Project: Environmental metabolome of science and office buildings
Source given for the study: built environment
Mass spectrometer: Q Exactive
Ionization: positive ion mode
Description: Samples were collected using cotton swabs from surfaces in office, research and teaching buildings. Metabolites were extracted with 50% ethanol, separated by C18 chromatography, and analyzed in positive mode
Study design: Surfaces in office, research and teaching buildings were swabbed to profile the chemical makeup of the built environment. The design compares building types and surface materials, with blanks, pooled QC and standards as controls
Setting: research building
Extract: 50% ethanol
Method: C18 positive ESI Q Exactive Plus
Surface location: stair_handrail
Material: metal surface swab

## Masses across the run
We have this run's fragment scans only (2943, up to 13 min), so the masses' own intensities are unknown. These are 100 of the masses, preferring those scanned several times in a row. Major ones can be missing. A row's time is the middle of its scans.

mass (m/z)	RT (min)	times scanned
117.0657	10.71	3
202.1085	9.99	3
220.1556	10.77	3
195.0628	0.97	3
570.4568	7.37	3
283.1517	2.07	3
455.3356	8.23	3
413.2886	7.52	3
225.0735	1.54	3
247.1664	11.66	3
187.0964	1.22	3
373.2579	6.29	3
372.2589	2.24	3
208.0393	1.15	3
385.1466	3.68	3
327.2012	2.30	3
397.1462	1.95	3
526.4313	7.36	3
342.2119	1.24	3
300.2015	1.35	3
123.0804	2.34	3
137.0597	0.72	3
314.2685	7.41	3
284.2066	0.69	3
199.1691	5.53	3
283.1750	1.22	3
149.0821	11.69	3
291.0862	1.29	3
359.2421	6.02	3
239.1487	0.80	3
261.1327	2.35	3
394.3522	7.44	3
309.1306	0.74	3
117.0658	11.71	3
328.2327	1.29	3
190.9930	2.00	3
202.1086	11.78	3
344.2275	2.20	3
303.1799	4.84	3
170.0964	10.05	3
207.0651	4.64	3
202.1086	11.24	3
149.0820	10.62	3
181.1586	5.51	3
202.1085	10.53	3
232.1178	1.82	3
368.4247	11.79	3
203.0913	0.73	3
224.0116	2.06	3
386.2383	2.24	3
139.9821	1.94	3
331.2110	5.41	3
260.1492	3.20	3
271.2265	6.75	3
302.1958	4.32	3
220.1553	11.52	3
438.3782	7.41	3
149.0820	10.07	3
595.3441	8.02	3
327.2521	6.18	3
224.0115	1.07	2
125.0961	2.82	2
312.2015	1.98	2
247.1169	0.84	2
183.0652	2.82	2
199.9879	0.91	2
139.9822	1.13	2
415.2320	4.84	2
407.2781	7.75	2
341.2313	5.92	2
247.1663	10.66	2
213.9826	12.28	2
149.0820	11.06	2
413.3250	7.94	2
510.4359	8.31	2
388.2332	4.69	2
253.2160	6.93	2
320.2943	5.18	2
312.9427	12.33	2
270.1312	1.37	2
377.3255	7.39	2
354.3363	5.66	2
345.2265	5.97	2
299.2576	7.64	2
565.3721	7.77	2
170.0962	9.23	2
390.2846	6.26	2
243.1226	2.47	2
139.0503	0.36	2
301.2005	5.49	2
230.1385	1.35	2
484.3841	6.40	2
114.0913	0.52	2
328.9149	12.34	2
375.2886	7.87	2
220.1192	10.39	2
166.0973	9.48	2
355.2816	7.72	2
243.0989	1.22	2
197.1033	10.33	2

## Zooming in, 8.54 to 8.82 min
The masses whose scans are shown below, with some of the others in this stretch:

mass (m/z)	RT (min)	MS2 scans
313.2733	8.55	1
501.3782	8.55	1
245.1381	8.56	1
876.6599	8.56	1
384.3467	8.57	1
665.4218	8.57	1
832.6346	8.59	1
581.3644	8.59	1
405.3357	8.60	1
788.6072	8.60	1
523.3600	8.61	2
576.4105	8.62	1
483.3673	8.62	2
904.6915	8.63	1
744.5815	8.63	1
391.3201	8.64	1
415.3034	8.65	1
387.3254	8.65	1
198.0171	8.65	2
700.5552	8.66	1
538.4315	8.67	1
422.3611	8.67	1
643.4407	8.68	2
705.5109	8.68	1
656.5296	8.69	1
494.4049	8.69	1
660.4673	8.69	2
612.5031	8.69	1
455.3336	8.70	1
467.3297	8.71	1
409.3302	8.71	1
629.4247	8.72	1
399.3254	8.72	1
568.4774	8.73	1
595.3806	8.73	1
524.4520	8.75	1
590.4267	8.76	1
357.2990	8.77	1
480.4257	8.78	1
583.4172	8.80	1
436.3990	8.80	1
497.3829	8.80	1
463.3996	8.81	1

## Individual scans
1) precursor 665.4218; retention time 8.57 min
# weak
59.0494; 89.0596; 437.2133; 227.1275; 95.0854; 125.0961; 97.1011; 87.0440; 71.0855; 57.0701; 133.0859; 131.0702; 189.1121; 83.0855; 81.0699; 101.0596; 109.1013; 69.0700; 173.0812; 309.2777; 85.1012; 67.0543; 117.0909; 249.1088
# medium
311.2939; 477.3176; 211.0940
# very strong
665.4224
Tentative composition C35H62NaO10+.
Peak assignments: 665.4224 C35H62NaO10+ precursor; 477.3176 C26H46NaO6+ (C9H16O4 lost); 437.2133 C21H34NaO8+; 311.2939 C20H39O2+; 309.2777 C20H37O2+; 249.1088 C12H18NaO4+; 227.1275 C12H19O4+; 211.0940 C9H16NaO4+; 189.1121 C9H17O4+; 173.0812 C8H13O4+; 131.0702 C6H11O3+; 125.0961 C8H13O+; 117.0909 C6H13O2+; 109.1013 C8H13+; 101.0596 C5H9O2+; 97.1011 C7H13+; 95.0854 C7H11+; 87.0440 C4H7O2+; 85.1012 C6H13+; 83.0855 C6H11+; 81.0699 C6H9+; 71.0855 C5H11+; 69.0700 C5H9+; 67.0543 C5H7+; 59.0494 C3H7O+; 57.0701 C4H9+

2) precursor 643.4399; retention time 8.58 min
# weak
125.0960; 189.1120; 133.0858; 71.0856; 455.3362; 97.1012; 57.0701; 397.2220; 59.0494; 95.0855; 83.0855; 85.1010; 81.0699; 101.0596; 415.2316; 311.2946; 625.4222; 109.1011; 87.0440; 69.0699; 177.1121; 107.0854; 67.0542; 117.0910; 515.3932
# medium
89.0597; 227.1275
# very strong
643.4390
Tentative composition C35H63O10+.
Peak assignments: 643.4390 C35H63O10+ precursor; 515.3932 C29H55O7+ (C6H8O3 lost); 455.3362 C26H47O6+ (C9H16O4 lost); 415.2316 C21H35O8+; 397.2220 C21H33O7+; 311.2946 C20H39O2+; 227.1275 C12H19O4+; 189.1120 C9H17O4+; 125.0960 C8H13O+; 117.0910 C6H13O2+; 109.1011 C8H13+; 107.0854 C8H11+; 101.0596 C5H9O2+; 97.1012 C7H13+; 95.0855 C7H11+; 87.0440 C4H7O2+; 85.1010 C6H13+; 83.0855 C6H11+; 81.0699 C6H9+; 71.0856 C5H11+; 69.0699 C5H9+; 67.0542 C5H7+; 59.0494 C3H7O+; 57.0701 C4H9+

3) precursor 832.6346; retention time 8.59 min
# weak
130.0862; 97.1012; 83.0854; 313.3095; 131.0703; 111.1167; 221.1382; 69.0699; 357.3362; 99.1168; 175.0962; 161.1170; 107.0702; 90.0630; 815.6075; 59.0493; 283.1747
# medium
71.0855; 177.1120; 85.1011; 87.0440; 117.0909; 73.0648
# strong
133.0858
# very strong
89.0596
[M+NH4]+ of C42H86O14; a weak lead is CCCCCCCCCCCCCCCCOCCOCCOCCOCCOCCOCCOCCOCCOCCOCCOCCOCCOCCO or something close to it.
Peak assignments: 313.3095 C20H41O2+; 177.1120 C8H17O4+; 133.0858 C6H13O3+; 131.0703 C6H11O3+; 117.0909 C6H13O2+; 111.1167 C8H15+; 97.1012 C7H13+; 89.0596 C4H9O2+; 87.0440 C4H7O2+; 85.1011 C6H13+; 83.0854 C6H11+; 73.0648 C4H9O+; 71.0855 C5H11+

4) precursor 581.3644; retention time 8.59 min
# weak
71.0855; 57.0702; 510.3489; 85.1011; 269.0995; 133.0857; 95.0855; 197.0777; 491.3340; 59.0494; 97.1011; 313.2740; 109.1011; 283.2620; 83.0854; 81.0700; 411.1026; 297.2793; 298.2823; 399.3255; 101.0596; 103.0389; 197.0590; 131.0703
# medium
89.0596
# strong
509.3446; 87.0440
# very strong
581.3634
Tentative composition C30H54NaO9+.
Peak assignments: 581.3634 C30H54NaO9+ precursor; 509.3446 C27H50NaO7+ (C3H4O2 lost); 491.3340 C27H48NaO6+ (C3H6O3 lost); 399.3255 C27H43O2+; 313.2740 C19H37O3+; 297.2793 C19H37O2+; 283.2620 C18H35O2+; 269.0995 C11H18NaO6+; 197.0777 C8H14NaO4+; 197.0590 C13H9O2+; 133.0857 C6H13O3+; 131.0703 C6H11O3+; 109.1011 C8H13+; 103.0389 C4H7O3+; 101.0596 C5H9O2+; 97.1011 C7H13+; 95.0855 C7H11+; 89.0596 C4H9O2+; 87.0440 C4H7O2+; 85.1011 C6H13+; 83.0854 C6H11+; 81.0700 C6H9+; 71.0855 C5H11+; 59.0494 C3H7O+; 57.0702 C4H9+

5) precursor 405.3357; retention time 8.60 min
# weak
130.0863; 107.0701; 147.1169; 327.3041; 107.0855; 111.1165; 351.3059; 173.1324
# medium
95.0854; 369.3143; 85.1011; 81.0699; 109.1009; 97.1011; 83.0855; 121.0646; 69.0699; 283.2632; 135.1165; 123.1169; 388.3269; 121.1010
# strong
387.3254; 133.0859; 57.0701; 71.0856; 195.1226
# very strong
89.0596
Composition C26H45O3+; not identified further.
Peak assignments: 387.3254 C26H43O2+ (H2O lost); 369.3143 C26H41O+ (2 H2O lost); 327.3041 C24H39+ (C2H6O3 lost); 283.2632 C18H35O2+ (C8H10O lost); 173.1324 C13H17+; 147.1169 C11H15+; 135.1165 C10H15+; 123.1169 C9H15+; 121.1010 C9H13+; 121.0646 C8H9O+; 111.1165 C8H15+; 109.1009 C8H13+; 107.0855 C8H11+; 107.0701 C4H11O3+; 97.1011 C7H13+; 95.0854 C7H11+; 85.1011 C6H13+; 83.0855 C6H11+; 81.0699 C6H9+; 71.0856 C5H11+; 69.0699 C5H9+; 57.0701 C4H9+

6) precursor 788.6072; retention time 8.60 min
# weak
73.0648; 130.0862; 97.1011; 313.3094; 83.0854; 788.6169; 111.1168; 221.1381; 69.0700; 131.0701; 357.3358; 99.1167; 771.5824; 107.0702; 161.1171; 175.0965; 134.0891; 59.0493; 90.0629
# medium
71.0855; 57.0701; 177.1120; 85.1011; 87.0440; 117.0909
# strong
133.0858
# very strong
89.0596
[M+NH4]+ of C40H82O13; a weak lead is CCCCCCCCCCCCCCCCOCCOCCOCCOCCOCCOCCOCCOCCOCCOCCOCCOCCO or something close to it.
Chance of each structure for C40H82O13 [M+NH4]+: CCCCCCCCCCCCCCCCOCCOCCOCCOCCOCCOCCOCCOCCOCCOCCOCCOCCO (0.38); CCCCCCCCC(CCCCCC)COCCOCCOCCOCCOCCOCCOCCOCCOCCOCCOCCOCCO (0.05); CCCCCCCCCCCCC(CC)COCCOCCOCCOCCOCCOCCOCCOCCOCCOCCOCCOCCO (0.04); something else (0.53)
Peak assignments: 788.6169 C40H86NO13+ precursor; 313.3094 C20H41O2+; 177.1120 C8H17O4+; 133.0858 C6H13O3+; 117.0909 C6H13O2+; 97.1011 C7H13+; 89.0596 C4H9O2+; 87.0440 C4H7O2+; 85.1011 C6H13+; 83.0854 C6H11+; 73.0648 C4H9O+; 71.0855 C5H11+; 57.0701 C4H9+

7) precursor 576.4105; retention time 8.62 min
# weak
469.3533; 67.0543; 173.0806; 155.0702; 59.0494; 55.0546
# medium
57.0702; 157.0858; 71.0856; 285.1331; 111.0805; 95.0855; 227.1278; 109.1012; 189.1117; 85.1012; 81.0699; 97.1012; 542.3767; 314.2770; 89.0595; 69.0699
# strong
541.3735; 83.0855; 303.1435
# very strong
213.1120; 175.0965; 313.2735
Tentative composition C30H58NO9+.
Peak assignments: 541.3735 C30H53O8+ (H2O + NH3 lost); 469.3533 C27H49O6+ (C3H9NO3 lost); 313.2735 C19H37O3+; 303.1435 C14H23O7+; 285.1331 C14H21O6+; 227.1278 C12H19O4+; 213.1120 C11H17O4+; 189.1117 C9H17O4+; 175.0965 C8H15O4+; 173.0806 C8H13O4+; 157.0858 C8H13O3+; 155.0702 C8H11O3+; 111.0805 C7H11O+; 109.1012 C8H13+; 97.1012 C7H13+; 95.0855 C7H11+; 89.0595 C4H9O2+; 85.1012 C6H13+; 83.0855 C6H11+; 81.0699 C6H9+; 71.0856 C5H11+; 69.0699 C5H9+; 67.0543 C5H7+; 59.0494 C3H7O+; 57.0702 C4H9+; 55.0546 C4H7+

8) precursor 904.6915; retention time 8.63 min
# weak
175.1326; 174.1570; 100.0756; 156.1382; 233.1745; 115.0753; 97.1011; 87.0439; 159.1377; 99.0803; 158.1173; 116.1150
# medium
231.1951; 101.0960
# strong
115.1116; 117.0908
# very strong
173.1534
Tentative composition C46H98NO15+.
Chance of each structure for C46H94O15 [M+NH4]+: CCCCOCC(C)OCC(C)OCC(C)OCC(C)OCC(C)OCC(C)OCC(C)OCC(C)OCC(C)OCC(C)OCC(C)OCC(C)OCC(C)OCC(C)O (0.43); CCCCOC(C)COC(C)COC(C)COC(C)COC(C)COC(C)COC(C)COC(C)COC(C)COC(C)COC(C)COC(C)COC(C)COC(C)CO (0.09); something else (0.48)
Peak assignments: 233.1745 C12H25O4+; 231.1951 C13H27O3+; 175.1326 C9H19O3+; 173.1534 C10H21O2+; 156.1382 C9H18NO+; 117.0908 C6H13O2+; 115.1116 C7H15O+; 101.0960 C6H13O+

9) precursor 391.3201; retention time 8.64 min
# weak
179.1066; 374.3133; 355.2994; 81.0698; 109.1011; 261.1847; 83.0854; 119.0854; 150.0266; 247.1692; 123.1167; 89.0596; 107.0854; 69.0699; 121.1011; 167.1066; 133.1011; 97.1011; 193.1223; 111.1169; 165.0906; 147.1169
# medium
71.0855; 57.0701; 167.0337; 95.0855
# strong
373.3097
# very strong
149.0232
Composition C25H43O3+; not identified further.

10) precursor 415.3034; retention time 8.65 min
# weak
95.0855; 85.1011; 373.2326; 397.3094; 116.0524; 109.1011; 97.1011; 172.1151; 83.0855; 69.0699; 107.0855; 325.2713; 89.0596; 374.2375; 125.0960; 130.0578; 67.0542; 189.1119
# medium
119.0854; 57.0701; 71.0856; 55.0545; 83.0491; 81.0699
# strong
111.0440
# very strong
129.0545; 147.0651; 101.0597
Tentative composition C23H43O6+.
Peak assignments: 147.0651 C6H11O4+; 129.0545 C6H9O3+; 119.0854 C9H11+; 111.0440 C6H7O2+; 109.1011 C8H13+; 101.0597 C5H9O2+; 97.1011 C7H13+; 95.0855 C7H11+; 85.1011 C6H13+; 83.0855 C6H11+; 83.0491 C5H7O+; 81.0699 C6H9+; 71.0856 C5H11+; 69.0699 C5H9+; 57.0701 C4H9+; 55.0545 C4H7+

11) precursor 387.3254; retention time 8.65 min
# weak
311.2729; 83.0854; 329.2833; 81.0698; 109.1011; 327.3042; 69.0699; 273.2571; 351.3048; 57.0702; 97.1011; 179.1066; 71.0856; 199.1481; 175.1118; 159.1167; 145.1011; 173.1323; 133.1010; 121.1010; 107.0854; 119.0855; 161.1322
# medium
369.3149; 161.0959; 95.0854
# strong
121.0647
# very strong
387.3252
Composition C26H43O2+; not identified further.
Peak assignments: 387.3252 C26H43O2+ precursor; 369.3149 C26H41O+ (H2O lost); 351.3048 C26H39+ (2 H2O lost); 329.2833 C23H37O+ (C3H6O lost); 327.3042 C24H39+ (C2H4O2 lost); 311.2729 C23H35+ (C3H8O2 lost); 273.2571 C20H33+ (C6H10O2 lost); 199.1481 C15H19+ (C11H24O2 lost); 179.1066 C11H15O2+; 175.1118 C12H15O+; 173.1323 C13H17+; 161.1322 C12H17+; 161.0959 C11H13O+; 159.1167 C12H15+; 145.1011 C11H13+; 133.1010 C10H13+; 121.1010 C9H13+; 121.0647 C8H9O+; 119.0855 C9H11+; 109.1011 C8H13+; 107.0854 C8H11+; 97.1011 C7H13+; 95.0854 C7H11+; 83.0854 C6H11+; 81.0698 C6H9+; 71.0856 C5H11+; 69.0699 C5H9+; 57.0702 C4H9+

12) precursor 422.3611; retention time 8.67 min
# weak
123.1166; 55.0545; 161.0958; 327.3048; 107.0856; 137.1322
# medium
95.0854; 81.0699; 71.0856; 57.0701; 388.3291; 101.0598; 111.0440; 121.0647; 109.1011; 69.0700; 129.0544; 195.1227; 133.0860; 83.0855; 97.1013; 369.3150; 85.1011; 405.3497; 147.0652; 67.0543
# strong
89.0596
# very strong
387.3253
Tentative composition C26H48NO3+.
Peak assignments: 387.3253 C26H43O2+ (H2O + NH3 lost); 369.3150 C26H41O+ (2 H2O + NH3 lost); 327.3048 C24H39+; 161.0958 C11H13O+; 137.1322 C10H17+; 129.0544 C6H9O3+; 123.1166 C9H15+; 121.0647 C8H9O+; 111.0440 C6H7O2+; 109.1011 C8H13+; 107.0856 C8H11+; 101.0598 C5H9O2+; 97.1013 C7H13+; 95.0854 C7H11+; 85.1011 C6H13+; 83.0855 C6H11+; 81.0699 C6H9+; 71.0856 C5H11+; 69.0700 C5H9+; 67.0543 C5H7+; 57.0701 C4H9+; 55.0545 C4H7+

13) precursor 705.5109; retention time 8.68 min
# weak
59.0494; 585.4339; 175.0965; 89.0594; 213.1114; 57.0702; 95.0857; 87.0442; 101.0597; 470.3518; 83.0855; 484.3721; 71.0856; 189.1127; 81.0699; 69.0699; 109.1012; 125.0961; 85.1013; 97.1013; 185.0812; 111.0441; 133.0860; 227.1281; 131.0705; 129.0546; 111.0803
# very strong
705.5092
Tentative composition C36H74NaO11+. This ion alone may not settle the call.
Peak assignments: 705.5092 C36H74NaO11+ precursor; 227.1281 C12H19O4+; 213.1114 C11H17O4+; 189.1127 C9H17O4+; 185.0812 C9H13O4+; 175.0965 C8H15O4+; 133.0860 C6H13O3+; 131.0705 C6H11O3+; 129.0546 C6H9O3+; 125.0961 C8H13O+; 111.0803 C7H11O+; 111.0441 C6H7O2+; 109.1012 C8H13+; 101.0597 C5H9O2+; 97.1013 C7H13+; 95.0857 C7H11+; 89.0594 C4H9O2+; 87.0442 C4H7O2+; 85.1013 C6H13+; 83.0855 C6H11+; 81.0699 C6H9+; 71.0856 C5H11+; 69.0699 C5H9+; 59.0494 C3H7O+; 57.0702 C4H9+

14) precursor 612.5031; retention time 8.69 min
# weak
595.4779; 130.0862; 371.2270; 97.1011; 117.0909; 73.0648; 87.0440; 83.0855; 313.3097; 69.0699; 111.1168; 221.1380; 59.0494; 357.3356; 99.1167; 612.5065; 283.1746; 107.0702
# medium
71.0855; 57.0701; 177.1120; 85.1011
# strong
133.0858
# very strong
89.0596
[M+NH4]+ of C32H66O9; a weak lead is CCCCCCCCCCCCCCCCOCCOCCOCCOCCOCCOCCOCCOCCO or something close to it.
Peak assignments: 612.5065 C32H70NO9+ precursor; 595.4779 C32H67O9+ (NH3 lost); 371.2270 C16H35O9+; 313.3097 C20H41O2+; 117.0909 C6H13O2+; 97.1011 C7H13+; 87.0440 C4H7O2+; 85.1011 C6H13+; 83.0855 C6H11+; 73.0648 C4H9O+; 71.0855 C5H11+; 69.0699 C5H9+; 57.0701 C4H9+

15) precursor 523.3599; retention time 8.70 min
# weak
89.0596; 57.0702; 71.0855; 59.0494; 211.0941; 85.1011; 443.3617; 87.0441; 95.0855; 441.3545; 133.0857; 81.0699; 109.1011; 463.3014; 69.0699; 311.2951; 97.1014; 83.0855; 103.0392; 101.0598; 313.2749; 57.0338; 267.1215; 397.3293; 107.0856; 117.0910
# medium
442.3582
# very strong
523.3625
Composition C28H52NaO7+; not identified further.
Peak assignments: 523.3625 C28H52NaO7+ precursor; 463.3014 C25H44NaO6+ (C3H8O lost); 441.3545 C24H50NaO5+ (C4H2O2 lost); 397.3293 C22H46NaO4+ (C6H6O3 lost); 311.2951 C20H39O2+; 267.1215 C14H19O5+; 211.0941 C9H16NaO4+; 117.0910 C6H13O2+; 109.1011 C8H13+; 107.0856 C8H11+; 103.0392 C4H7O3+; 101.0598 C5H9O2+; 97.1014 C7H13+; 95.0855 C7H11+; 87.0441 C4H7O2+; 85.1011 C6H13+; 83.0855 C6H11+; 81.0699 C6H9+; 71.0855 C5H11+; 69.0699 C5H9+; 59.0494 C3H7O+; 57.0702 C4H9+; 57.0338 C3H5O+

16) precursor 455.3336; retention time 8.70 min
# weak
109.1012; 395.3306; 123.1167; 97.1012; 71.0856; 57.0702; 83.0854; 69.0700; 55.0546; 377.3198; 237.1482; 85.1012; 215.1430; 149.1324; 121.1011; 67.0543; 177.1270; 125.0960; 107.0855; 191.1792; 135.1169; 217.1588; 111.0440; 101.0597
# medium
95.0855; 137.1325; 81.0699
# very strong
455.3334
Tentative composition C24H48NaO6+. This ion alone may not settle the call.
Peak assignments: 455.3334 C24H48NaO6+ precursor; 237.1482 C14H21O3+; 217.1588 C15H21O+; 215.1430 C15H19O+; 191.1792 C14H23+; 177.1270 C12H17O+; 149.1324 C11H17+; 137.1325 C10H17+; 135.1169 C10H15+; 125.0960 C8H13O+; 123.1167 C9H15+; 121.1011 C9H13+; 111.0440 C6H7O2+; 109.1012 C8H13+; 107.0855 C8H11+; 101.0597 C5H9O2+; 97.1012 C7H13+; 95.0855 C7H11+; 85.1012 C6H13+; 83.0854 C6H11+; 81.0699 C6H9+; 71.0856 C5H11+; 69.0700 C5H9+; 67.0543 C5H7+; 57.0702 C4H9+; 55.0546 C4H7+

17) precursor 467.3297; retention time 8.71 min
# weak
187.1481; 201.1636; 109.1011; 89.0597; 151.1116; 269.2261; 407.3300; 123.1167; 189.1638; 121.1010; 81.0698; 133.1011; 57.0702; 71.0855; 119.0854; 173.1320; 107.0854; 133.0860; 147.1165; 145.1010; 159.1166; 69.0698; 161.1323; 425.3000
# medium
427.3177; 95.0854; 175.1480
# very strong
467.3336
Small ions: 173.1320 C13H17+, 161.1323 C12H17+, 159.1166 C12H15+, 151.1116 C10H15O+, 147.1165 C11H15+, 145.1010 C11H13+, 133.1011 C10H13+, 133.0860 C6H13O3+, 123.1167 C9H15+, 121.1010 C9H13+, 119.0854 C9H11+, 109.1011 C8H13+, 107.0854 C8H11+, 95.0854 C7H11+, 89.0597 C4H9O2+, 81.0698 C6H9+, 71.0855 C5H11+, 69.0698 C5H9+, 57.0702 C4H9+.

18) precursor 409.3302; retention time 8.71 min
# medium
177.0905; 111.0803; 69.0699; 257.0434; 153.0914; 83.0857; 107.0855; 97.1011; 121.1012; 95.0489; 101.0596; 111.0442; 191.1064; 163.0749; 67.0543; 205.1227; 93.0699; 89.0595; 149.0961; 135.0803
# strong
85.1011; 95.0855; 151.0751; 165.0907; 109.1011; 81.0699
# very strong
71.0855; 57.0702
Tentative composition C25H45O4+. This ion alone may not settle the call.
Peak assignments: 205.1227 C13H17O2+; 191.1064 C12H15O2+; 177.0905 C11H13O2+; 165.0907 C10H13O2+; 163.0749 C10H11O2+; 153.0914 C9H13O2+; 151.0751 C9H11O2+; 149.0961 C10H13O+; 135.0803 C9H11O+; 121.1012 C9H13+; 111.0803 C7H11O+; 111.0442 C6H7O2+; 109.1011 C8H13+; 107.0855 C8H11+; 101.0596 C5H9O2+; 97.1011 C7H13+; 95.0855 C7H11+; 95.0489 C6H7O+; 93.0699 C7H9+; 85.1011 C6H13+; 83.0857 C6H11+; 81.0699 C6H9+; 71.0855 C5H11+; 69.0699 C5H9+; 67.0543 C5H7+; 57.0702 C4H9+

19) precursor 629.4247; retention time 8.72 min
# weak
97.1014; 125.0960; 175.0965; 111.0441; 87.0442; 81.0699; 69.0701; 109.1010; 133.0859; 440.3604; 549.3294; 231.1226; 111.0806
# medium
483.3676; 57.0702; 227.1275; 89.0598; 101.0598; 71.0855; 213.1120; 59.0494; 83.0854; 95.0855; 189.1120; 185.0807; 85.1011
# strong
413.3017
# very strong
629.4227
Tentative composition C34H61O10+.
Peak assignments: 629.4227 C34H61O10+ precursor; 483.3676 C28H51O6+ (C6H10O4 lost); 231.1226 C11H19O5+; 227.1275 C12H19O4+; 213.1120 C11H17O4+; 189.1120 C9H17O4+; 185.0807 C9H13O4+; 175.0965 C8H15O4+; 125.0960 C8H13O+; 111.0806 C7H11O+; 111.0441 C6H7O2+; 109.1010 C8H13+; 101.0598 C5H9O2+; 97.1014 C7H13+; 95.0855 C7H11+; 87.0442 C4H7O2+; 85.1011 C6H13+; 83.0854 C6H11+; 81.0699 C6H9+; 71.0855 C5H11+; 69.0701 C5H9+; 59.0494 C3H7O+; 57.0702 C4H9+

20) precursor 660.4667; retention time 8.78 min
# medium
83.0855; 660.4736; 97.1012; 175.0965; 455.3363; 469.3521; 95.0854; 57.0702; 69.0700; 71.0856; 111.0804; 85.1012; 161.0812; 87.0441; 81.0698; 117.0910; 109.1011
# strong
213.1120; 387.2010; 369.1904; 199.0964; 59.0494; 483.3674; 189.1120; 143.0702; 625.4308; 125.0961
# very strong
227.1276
Tentative composition C35H66NO10+.
Peak assignments: 660.4736 C35H66NO10+ precursor; 625.4308 C35H61O9+ (H2O + NH3 lost); 483.3674 C28H51O6+ (C7H15NO4 lost); 469.3521 C27H49O6+ (C8H17NO4 lost); 455.3363 C26H47O6+; 387.2010 C19H31O8+; 227.1276 C12H19O4+; 213.1120 C11H17O4+; 199.0964 C10H15O4+; 189.1120 C9H17O4+; 175.0965 C8H15O4+; 161.0812 C7H13O4+; 143.0702 C7H11O3+; 125.0961 C8H13O+; 117.0910 C6H13O2+; 111.0804 C7H11O+; 109.1011 C8H13+; 97.1012 C7H13+; 95.0854 C7H11+; 87.0441 C4H7O2+; 85.1012 C6H13+; 83.0855 C6H11+; 81.0698 C6H9+; 71.0856 C5H11+; 69.0700 C5H9+; 59.0494 C3H7O+; 57.0702 C4H9+

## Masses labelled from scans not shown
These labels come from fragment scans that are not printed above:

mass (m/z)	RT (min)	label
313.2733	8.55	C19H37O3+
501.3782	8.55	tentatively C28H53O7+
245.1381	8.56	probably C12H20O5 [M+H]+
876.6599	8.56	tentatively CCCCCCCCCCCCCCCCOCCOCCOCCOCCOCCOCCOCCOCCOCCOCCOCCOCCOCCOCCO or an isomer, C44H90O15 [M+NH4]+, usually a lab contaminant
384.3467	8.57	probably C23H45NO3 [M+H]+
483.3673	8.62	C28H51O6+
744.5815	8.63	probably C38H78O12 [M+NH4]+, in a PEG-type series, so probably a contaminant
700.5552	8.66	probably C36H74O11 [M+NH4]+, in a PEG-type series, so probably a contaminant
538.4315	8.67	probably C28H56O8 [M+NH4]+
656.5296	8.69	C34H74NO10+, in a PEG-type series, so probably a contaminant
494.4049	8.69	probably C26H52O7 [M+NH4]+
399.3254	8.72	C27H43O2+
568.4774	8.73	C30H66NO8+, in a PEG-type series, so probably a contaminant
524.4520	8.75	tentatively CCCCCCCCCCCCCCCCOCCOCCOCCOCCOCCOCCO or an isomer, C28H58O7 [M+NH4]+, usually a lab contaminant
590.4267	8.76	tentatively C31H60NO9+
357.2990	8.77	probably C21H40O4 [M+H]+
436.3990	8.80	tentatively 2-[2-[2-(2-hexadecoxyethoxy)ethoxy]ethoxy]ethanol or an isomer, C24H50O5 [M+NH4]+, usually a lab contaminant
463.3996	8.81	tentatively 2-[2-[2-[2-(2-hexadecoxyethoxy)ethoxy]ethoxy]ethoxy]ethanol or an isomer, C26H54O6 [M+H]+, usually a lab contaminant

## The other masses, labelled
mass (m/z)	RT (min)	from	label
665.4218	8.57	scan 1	tentatively C35H62NaO10+
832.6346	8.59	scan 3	tentatively CCCCCCCCCCCCCCCCOCCOCCOCCOCCOCCOCCOCCOCCOCCOCCOCCOCCOCCO or an isomer, C42H86O14 [M+NH4]+, usually a lab contaminant
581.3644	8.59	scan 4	tentatively C30H54NaO9+
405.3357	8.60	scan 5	C26H45O3+
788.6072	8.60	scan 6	tentatively CCCCCCCCCCCCCCCCOCCOCCOCCOCCOCCOCCOCCOCCOCCOCCOCCOCCO or an isomer, C40H82O13 [M+NH4]+, usually a lab contaminant
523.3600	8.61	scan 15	C28H52NaO7+
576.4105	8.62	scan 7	tentatively C30H58NO9+
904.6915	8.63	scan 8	tentatively C46H98NO15+
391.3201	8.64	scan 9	probably C25H43O3+
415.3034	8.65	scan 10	tentatively C23H43O6+
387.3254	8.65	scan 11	C26H43O2+
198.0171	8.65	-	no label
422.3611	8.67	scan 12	tentatively C26H48NO3+
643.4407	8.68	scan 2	tentatively C35H63O10+
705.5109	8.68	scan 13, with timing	probably [M+Na]+ of the molecule that gives 700.5552 (C36H74O11), in a PEG-type series, so probably a contaminant
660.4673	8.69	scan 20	tentatively C35H66NO10+
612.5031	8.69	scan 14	tentatively CCCCCCCCCCCCCCCCOCCOCCOCCOCCOCCOCCOCCOCCO or an isomer, C32H66O9 [M+NH4]+, usually a lab contaminant
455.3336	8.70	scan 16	tentatively C24H48NaO6+
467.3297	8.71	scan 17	no label
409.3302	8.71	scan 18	tentatively C25H45O4+
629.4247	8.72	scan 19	tentatively C34H61O10+
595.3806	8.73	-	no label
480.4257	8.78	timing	probably [M+NH4]+ of the molecule that gives 463.3996 (C26H54O6), usually a lab contaminant
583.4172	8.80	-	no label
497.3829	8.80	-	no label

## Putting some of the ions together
- At 8.66 min, 2 masses probably come from one molecule, C36H74O11, in a PEG-type series, so probably a contaminant: 700.5552 [M+NH4]+ and 705.5109 [M+Na]+.
- At 8.81 min, 2 masses probably come from one molecule, tentatively 2-[2-[2-[2-(2-hexadecoxyethoxy)ethoxy]ethoxy]ethoxy]ethanol or an isomer (C26H54O6), usually a lab contaminant: 463.3996 [M+H]+ and 480.4257 [M+NH4]+.